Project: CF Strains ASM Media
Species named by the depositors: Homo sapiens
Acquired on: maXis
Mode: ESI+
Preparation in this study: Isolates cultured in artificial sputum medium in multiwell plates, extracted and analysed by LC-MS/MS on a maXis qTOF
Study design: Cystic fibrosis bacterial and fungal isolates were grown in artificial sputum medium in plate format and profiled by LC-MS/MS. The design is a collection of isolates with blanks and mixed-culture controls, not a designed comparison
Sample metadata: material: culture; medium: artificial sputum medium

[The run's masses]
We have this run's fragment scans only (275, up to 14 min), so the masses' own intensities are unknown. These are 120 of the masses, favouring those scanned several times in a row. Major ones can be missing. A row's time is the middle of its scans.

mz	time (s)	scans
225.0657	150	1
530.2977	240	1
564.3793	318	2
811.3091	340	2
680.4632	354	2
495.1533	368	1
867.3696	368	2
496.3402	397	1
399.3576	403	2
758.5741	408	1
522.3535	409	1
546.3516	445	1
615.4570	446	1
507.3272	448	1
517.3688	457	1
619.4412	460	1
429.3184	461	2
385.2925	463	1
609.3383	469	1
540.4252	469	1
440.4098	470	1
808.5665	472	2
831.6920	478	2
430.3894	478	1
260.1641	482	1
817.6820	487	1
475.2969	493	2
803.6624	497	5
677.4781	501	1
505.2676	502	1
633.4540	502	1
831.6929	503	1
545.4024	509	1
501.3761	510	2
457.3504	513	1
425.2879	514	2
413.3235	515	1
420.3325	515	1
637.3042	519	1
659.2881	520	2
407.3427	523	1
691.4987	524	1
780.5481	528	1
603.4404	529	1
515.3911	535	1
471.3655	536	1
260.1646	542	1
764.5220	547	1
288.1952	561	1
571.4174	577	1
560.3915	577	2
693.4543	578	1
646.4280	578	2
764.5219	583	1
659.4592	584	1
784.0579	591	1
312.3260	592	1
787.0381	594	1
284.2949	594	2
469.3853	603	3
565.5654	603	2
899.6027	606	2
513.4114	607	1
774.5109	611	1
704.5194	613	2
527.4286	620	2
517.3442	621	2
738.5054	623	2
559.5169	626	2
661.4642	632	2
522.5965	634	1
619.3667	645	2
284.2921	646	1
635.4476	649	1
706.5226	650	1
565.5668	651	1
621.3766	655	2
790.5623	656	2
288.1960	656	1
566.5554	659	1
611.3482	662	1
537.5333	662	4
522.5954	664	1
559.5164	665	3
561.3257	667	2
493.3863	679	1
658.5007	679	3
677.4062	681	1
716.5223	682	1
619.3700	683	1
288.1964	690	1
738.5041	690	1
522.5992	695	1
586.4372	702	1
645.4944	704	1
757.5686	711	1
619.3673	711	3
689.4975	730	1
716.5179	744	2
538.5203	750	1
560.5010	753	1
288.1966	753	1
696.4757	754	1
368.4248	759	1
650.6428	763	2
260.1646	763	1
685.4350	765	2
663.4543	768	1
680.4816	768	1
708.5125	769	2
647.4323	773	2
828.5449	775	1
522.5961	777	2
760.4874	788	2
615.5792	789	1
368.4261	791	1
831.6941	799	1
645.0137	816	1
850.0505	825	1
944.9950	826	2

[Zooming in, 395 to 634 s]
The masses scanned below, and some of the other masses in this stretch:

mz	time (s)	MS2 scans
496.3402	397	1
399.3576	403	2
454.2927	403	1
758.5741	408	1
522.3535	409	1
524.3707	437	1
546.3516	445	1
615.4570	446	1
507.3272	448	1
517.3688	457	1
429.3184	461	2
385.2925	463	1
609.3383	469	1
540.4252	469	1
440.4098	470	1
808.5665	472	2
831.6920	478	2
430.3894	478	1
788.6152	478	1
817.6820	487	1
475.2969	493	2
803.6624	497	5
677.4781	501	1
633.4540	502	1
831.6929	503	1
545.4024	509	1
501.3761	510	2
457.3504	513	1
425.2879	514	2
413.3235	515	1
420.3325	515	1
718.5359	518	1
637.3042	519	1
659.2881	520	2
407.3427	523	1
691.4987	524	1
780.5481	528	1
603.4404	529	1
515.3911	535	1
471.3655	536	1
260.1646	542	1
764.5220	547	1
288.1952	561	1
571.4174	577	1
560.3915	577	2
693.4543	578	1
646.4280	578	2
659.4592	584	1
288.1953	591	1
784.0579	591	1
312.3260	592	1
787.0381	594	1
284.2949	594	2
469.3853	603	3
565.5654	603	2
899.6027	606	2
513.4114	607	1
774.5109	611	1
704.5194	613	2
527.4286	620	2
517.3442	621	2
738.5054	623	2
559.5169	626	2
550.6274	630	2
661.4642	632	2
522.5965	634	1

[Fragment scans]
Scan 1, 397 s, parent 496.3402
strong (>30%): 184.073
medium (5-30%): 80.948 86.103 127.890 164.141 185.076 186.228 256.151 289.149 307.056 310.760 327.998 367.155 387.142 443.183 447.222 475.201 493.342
Ion formula C24H51NO7P+; adduct and structure open. Class: Glycerophospholipids.
Peaks:
184.073: C5H15NO4P+

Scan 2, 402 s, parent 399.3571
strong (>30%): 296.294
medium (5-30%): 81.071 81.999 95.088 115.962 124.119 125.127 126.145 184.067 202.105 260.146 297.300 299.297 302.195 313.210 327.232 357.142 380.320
Likely formula C23H46N2O3 ([M+H]+, ion C23H47N2O3+). Class: Carboxylic acids and derivatives.
Candidates for C23H46N2O3 [M+H]+, with the chance of each:
pendecamaine, CCCCCCCCCCCCCCCC(=O)NCCC[N+](C)(C)CC(=O)[O-] 0.49
other 0.51
Peaks:
296.294: C19H38NO+

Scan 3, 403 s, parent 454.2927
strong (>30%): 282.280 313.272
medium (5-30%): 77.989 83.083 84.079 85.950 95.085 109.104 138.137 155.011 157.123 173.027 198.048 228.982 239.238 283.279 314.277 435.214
Lipid: LPE 16:0 (C21H44NO7P, [M+H]+). The spectrum gives chain length, not branching or attachment site.
Peaks:
313.272: C19H37O3+
282.280: C18H36NO+
239.238: C16H31O+
157.123: C9H17O2+
155.011: C3H8O5P+
95.085: C7H11+

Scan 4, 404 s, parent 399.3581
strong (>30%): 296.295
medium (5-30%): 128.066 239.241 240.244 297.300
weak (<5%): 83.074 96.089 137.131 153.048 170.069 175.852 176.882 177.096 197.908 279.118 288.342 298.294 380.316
Likely formula C23H46N2O3 ([M+H]+, ion C23H47N2O3+). Class: Carboxylic acids and derivatives.
Candidates for C23H46N2O3 [M+H]+, with the chance of each:
pendecamaine, CCCCCCCCCCCCCCCC(=O)NCCC[N+](C)(C)CC(=O)[O-] 0.49
other 0.51
Peaks:
296.295: C19H38NO+

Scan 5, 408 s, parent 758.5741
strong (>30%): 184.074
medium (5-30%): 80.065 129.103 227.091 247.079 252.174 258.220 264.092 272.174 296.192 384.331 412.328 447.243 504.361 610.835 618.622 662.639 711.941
PC 34:2, C42H80NO8P, [M+H]+; phosphatidylcholine by its class-specific fragments. Only the total of carbons and double bonds is known.
Peaks:
618.622: C41H80NO2+
227.091: C11H15O5+

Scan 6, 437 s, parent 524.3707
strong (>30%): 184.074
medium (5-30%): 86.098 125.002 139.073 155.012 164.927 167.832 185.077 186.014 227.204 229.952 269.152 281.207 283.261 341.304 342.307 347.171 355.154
Ion formula C26H55NO7P+; adduct and structure open. Class: Glycerophospholipids.
Peaks:
341.304: C21H41O3+
283.261: C18H35O2+
184.074: C5H15NO4P+
86.098: C5H12N+

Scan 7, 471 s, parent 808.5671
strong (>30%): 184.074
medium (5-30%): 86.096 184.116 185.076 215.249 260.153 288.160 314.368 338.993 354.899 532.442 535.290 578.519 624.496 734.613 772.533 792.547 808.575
Likely formula C42H82NO11P ([M+H]+, ion C42H83NO11P+).
Candidates, with the chance of each:
CCCCCCCCCCCCCCCC(=O)OCC(COP(=O)([O-])OCC[N+](C)(C)C)OC(=O)CCCCCCCC1OOC(CCCCCCCC)O1 as [M+H]+ 0.38
CCCCCCCCCCCCCCCC(=O)OCC(COP(=O)(O)OCC[N+](C)(C)C)OC(=O)CCCCCCCC1OOOC1CCCCCCCC as [M]+ 0.10
other 0.52
Peaks:
808.575: C42H83NO11P+ precursor
184.074: C5H15NO4P+
86.096: C5H12N+

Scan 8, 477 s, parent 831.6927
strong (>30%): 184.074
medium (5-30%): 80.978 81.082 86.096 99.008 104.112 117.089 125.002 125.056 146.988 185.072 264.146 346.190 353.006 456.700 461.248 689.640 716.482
Best ion formula, uncertain: C47H96N2O7P+.
Peaks:
184.074: C5H15NO4P+
125.056: C2H9N2O4+
99.008: C4H3O3+
86.096: C5H12N+

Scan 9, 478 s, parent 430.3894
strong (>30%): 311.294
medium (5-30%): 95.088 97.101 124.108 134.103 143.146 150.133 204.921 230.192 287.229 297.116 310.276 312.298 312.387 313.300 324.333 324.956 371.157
Ion formula C25H52NO4+; adduct and structure open.
Peaks:
311.294: C20H39O2+
230.192: C16H24N+
97.101: C7H13+

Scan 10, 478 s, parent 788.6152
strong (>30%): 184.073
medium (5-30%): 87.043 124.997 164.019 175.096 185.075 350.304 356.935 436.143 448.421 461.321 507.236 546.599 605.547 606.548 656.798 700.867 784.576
PC 36:1, C44H86NO8P, [M+H]+; phosphatidylcholine by its class-specific fragments.
Peaks:
606.548: C38H72NO4+
546.599: C38H76N+
350.304: C22H40NO2+
184.073: C5H15NO4P+
175.096: C8H15O4+
87.043: C4H7O2+

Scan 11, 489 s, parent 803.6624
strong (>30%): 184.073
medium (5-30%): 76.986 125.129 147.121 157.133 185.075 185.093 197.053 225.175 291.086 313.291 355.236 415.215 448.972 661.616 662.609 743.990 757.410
Best ion formula, uncertain: C45H92N2O7P+.
Peaks:
662.609: C42H80NO4+
313.291: C23H37+
184.073: C5H15NO4P+
157.133: C8H17N2O+

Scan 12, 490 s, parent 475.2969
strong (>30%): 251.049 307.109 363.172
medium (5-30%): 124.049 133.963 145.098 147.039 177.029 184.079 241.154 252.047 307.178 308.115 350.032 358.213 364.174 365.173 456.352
Best ion formula, uncertain: C28H44O4P+.

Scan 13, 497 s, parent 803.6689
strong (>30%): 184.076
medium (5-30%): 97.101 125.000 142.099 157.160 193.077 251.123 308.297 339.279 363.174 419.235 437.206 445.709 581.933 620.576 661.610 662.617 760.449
Best ion formula, uncertain: C45H92N2O7P+.
Peaks:
662.617: C39H85NO4P+
308.297: C20H38NO+
184.076: C12H10NO+
157.160: C10H21O+
125.000: C2H6O4P+
97.101: C7H13+

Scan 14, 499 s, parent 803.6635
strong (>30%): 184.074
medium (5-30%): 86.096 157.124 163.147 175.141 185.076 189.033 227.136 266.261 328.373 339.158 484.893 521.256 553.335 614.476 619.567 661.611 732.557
Best ion formula, uncertain: C45H92N2O7P+.
Peaks:
184.074: C5H15NO4P+
163.147: C12H19+
86.096: C5H12N+

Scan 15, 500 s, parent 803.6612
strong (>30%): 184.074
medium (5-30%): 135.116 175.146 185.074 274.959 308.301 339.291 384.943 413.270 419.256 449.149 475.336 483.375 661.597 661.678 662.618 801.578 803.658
Best ion formula, uncertain: C45H92N2O7P+.
Peaks:
803.658: C45H92N2O7P+ precursor
662.618: C39H85NO4P+
135.116: C10H15+

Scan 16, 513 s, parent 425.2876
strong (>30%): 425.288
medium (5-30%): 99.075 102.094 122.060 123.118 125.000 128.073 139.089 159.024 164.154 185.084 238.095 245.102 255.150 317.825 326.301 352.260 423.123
Best ion formula, uncertain: C22H42NaO6+. A better scan would help confirm this.

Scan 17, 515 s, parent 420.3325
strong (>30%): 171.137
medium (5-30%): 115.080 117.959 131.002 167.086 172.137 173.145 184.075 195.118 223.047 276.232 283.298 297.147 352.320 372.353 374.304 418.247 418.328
Tentatively Span 40, CCCCCCCCCCCCCCCC(=O)OCC(O)C1OCC(O)C1O or a related isomer (C22H42O6, [M+NH4]+). Another ion of the same compound would help confirm this.
Peaks:
283.298: C19H39O+
195.118: C15H15+
171.137: C10H19O2+
167.086: C13H11+

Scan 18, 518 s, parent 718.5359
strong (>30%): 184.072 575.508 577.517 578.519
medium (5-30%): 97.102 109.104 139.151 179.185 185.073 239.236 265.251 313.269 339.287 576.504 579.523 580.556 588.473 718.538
Ion formula C39H77NO8P+; adduct and structure open. Class: Glycerophospholipids.
Peaks:
718.538: C39H77NO8P+ precursor
588.473: C33H67NO5P+
577.517: C37H69O4+
575.508: C37H67O4+
339.287: C21H39O3+
265.251: C18H33O+
239.236: C16H31O+
184.072: C5H15NO4P+
97.102: C7H13+

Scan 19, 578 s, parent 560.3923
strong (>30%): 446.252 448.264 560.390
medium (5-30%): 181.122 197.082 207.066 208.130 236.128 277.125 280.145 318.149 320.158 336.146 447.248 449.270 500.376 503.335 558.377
Likely formula C31H55NO6 ([M+Na]+, ion C31H55NNaO6+). A better scan would help confirm this.
Peaks:
560.390: C31H55NNaO6+ precursor
503.335: C28H48NaO6+ (C3H7N lost)
500.376: C31H50NO4+
448.264: C23H39NNaO6+
446.252: C23H37NNaO6+
208.130: C10H19NNaO2+
207.066: C11H11O4+
197.082: C10H13O4+
181.122: C11H17O2+

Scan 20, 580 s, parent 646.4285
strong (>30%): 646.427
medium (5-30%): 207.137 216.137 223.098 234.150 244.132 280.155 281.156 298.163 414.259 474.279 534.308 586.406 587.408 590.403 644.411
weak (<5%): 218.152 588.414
Best ion formula, uncertain: C35H61NNaO8+.
Peaks:
646.427: C35H61NNaO8+ precursor
586.406: C33H57NNaO6+ (C2H4O2 lost)
534.308: C27H45NNaO8+
474.279: C25H41NNaO6+
280.155: C15H22NO4+
234.150: C14H20NO2+
223.098: C12H15O4+

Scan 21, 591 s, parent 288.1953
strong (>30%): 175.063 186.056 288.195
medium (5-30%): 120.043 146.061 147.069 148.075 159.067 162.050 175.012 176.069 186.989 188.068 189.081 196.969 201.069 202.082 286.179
Ion formula C18H26NO2+; adduct and structure open. Class: Quinolines and derivatives.
Peaks:
288.195: C18H26NO2+ precursor
146.061: C9H8NO+
120.043: C7H6NO+

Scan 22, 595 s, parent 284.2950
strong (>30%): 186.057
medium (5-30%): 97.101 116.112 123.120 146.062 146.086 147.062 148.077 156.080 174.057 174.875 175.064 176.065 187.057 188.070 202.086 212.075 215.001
Best ion formula, uncertain: C18H38NO+. Much of the strong signal is not assigned to this ion.

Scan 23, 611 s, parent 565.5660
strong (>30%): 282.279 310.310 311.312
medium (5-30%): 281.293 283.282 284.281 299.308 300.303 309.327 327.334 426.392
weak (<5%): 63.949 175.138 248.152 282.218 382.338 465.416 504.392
Likely N-[2-(hexadecanoylamino)ethyl]octadecanamide, CCCCCCCCCCCCCCCCCC(=O)NCCNC(=O)CCCCCCCCCCCCCCC or a close isomer (C36H72N2O2, [M+H]+). Class: Fatty Acyls.
Peaks:
310.310: C20H40NO+
309.327: C20H41N2+
299.308: C18H39N2O+
282.279: C18H36NO+
281.293: C18H37N2+

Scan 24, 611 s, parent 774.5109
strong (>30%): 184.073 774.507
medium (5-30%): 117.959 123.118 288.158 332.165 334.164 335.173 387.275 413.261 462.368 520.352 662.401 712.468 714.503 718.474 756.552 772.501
[M+H]+ of PC 36:8, C44H72NO8P (rule-based lipid annotation).
Peaks:
712.468: C42H67NO6P+ (C2H6O2 lost)
462.368: C25H53NO4P+
332.165: C22H22NO2+
184.073: C5H15NO4P+
123.118: C9H15+

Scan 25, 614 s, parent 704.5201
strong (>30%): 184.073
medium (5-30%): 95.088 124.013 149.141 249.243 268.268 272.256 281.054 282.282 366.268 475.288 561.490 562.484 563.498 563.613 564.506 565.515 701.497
Best ion formula, uncertain: C38H75NO8P+. Class: Glycerophospholipids.
Peaks:
562.484: C35H64NO4+
561.490: C36H65O4+
184.073: C5H15NO4P+

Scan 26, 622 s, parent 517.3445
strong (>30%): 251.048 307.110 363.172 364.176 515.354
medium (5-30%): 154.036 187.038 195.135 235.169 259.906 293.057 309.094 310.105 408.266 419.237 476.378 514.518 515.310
Ion formula C31H50O4P+; adduct and structure open. A better scan would help confirm this.

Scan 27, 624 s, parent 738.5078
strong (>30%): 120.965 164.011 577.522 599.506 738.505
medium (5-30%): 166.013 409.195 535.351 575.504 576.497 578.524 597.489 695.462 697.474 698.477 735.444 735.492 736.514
Best ion formula, uncertain: C39H74NNaO8P+. Class: Glycerophospholipids. Another ion of the same compound would help confirm this.
Peaks:
738.505: C39H74NNaO8P+ precursor
697.474: C37H71NaO8P+ (C2H3N lost)
695.462: C37H69NaO8P+ (C2H5N lost)
577.522: C37H69O4+
535.351: C29H53NaO5P+
409.195: C16H35NaO8P+

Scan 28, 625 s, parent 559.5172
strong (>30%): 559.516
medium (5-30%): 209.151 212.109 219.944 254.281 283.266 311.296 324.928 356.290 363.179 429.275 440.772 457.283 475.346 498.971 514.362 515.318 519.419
Best ion formula, uncertain: C34H68N2NaO2+. Another ion of the same compound would help confirm this.

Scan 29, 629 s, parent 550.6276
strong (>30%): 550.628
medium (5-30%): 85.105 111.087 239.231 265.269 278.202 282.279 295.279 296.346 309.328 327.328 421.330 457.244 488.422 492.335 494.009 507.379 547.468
Best ion formula, uncertain: C38H80N+.

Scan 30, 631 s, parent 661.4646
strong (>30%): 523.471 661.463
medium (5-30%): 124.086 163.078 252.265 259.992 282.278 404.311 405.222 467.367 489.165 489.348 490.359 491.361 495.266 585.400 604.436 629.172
Best ion formula, uncertain: C37H66NaO8+. This spectrum alone may not be enough to confirm it.

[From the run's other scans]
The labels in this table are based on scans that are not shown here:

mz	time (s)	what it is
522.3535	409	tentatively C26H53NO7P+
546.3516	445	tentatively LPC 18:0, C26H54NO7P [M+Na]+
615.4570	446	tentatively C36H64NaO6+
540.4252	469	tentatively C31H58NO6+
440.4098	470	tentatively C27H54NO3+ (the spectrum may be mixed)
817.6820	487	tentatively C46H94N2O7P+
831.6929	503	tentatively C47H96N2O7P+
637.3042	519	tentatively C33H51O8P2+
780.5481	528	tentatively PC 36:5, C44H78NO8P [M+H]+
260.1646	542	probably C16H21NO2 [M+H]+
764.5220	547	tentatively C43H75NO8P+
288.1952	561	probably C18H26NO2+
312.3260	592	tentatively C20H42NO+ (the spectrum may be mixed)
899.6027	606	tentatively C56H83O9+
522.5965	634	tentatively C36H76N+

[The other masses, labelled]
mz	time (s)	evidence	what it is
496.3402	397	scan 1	C24H51NO7P+
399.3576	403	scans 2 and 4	probably C23H46N2O3 [M+H]+
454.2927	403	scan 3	LPE 16:0, C21H44NO7P [M+H]+
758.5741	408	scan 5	PC 34:2, C42H80NO8P [M+H]+
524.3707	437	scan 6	C26H55NO7P+
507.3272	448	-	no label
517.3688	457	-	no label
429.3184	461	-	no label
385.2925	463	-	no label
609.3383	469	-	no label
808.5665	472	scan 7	probably C42H82NO11P [M+H]+
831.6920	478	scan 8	tentatively C47H96N2O7P+
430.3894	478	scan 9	C25H52NO4+
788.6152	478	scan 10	PC 36:1, C44H86NO8P [M+H]+
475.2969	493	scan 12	tentatively C28H44O4P+
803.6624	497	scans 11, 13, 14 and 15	tentatively C45H92N2O7P+
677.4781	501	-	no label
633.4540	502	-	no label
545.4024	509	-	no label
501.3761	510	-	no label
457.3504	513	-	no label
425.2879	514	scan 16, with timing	probably [M+Na]+ of the molecule that gives 420.3325 (tentatively Span 40 or an isomer), usually a lab contaminant
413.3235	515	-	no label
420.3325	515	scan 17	tentatively Span 40 or an isomer, C22H42O6 [M+NH4]+, usually a lab contaminant
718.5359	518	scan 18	C39H77NO8P+
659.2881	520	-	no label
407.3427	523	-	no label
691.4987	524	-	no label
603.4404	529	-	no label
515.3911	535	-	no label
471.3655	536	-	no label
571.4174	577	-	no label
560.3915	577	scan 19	probably C31H55NO6 [M+Na]+
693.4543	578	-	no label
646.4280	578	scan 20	tentatively C35H61NNaO8+
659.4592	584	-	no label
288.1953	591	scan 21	C18H26NO2+
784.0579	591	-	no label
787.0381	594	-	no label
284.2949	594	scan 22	tentatively C18H38NO+ (the spectrum may be mixed)
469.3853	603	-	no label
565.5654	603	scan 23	likely N-[2-(hexadecanoylamino)ethyl]octadecanamide or an isomer, C36H72N2O2 [M+H]+, usually a lab contaminant
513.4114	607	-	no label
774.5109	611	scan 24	PC 36:8, C44H72NO8P [M+H]+
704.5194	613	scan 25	tentatively C38H75NO8P+
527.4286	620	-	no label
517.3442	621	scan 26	probably C31H50O4P+
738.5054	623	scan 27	tentatively C39H74NNaO8P+
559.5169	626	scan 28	tentatively C34H68N2NaO2+
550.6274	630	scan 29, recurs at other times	tentatively C38H80N+ (perhaps background, or a peak's tail)
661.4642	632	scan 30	tentatively C37H66NaO8+

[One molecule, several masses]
- At 515 s, 2 masses probably come from one molecule, tentatively Span 40 or an isomer (C22H42O6), usually a lab contaminant: 420.3325 [M+NH4]+ and 425.2879 [M+Na]+.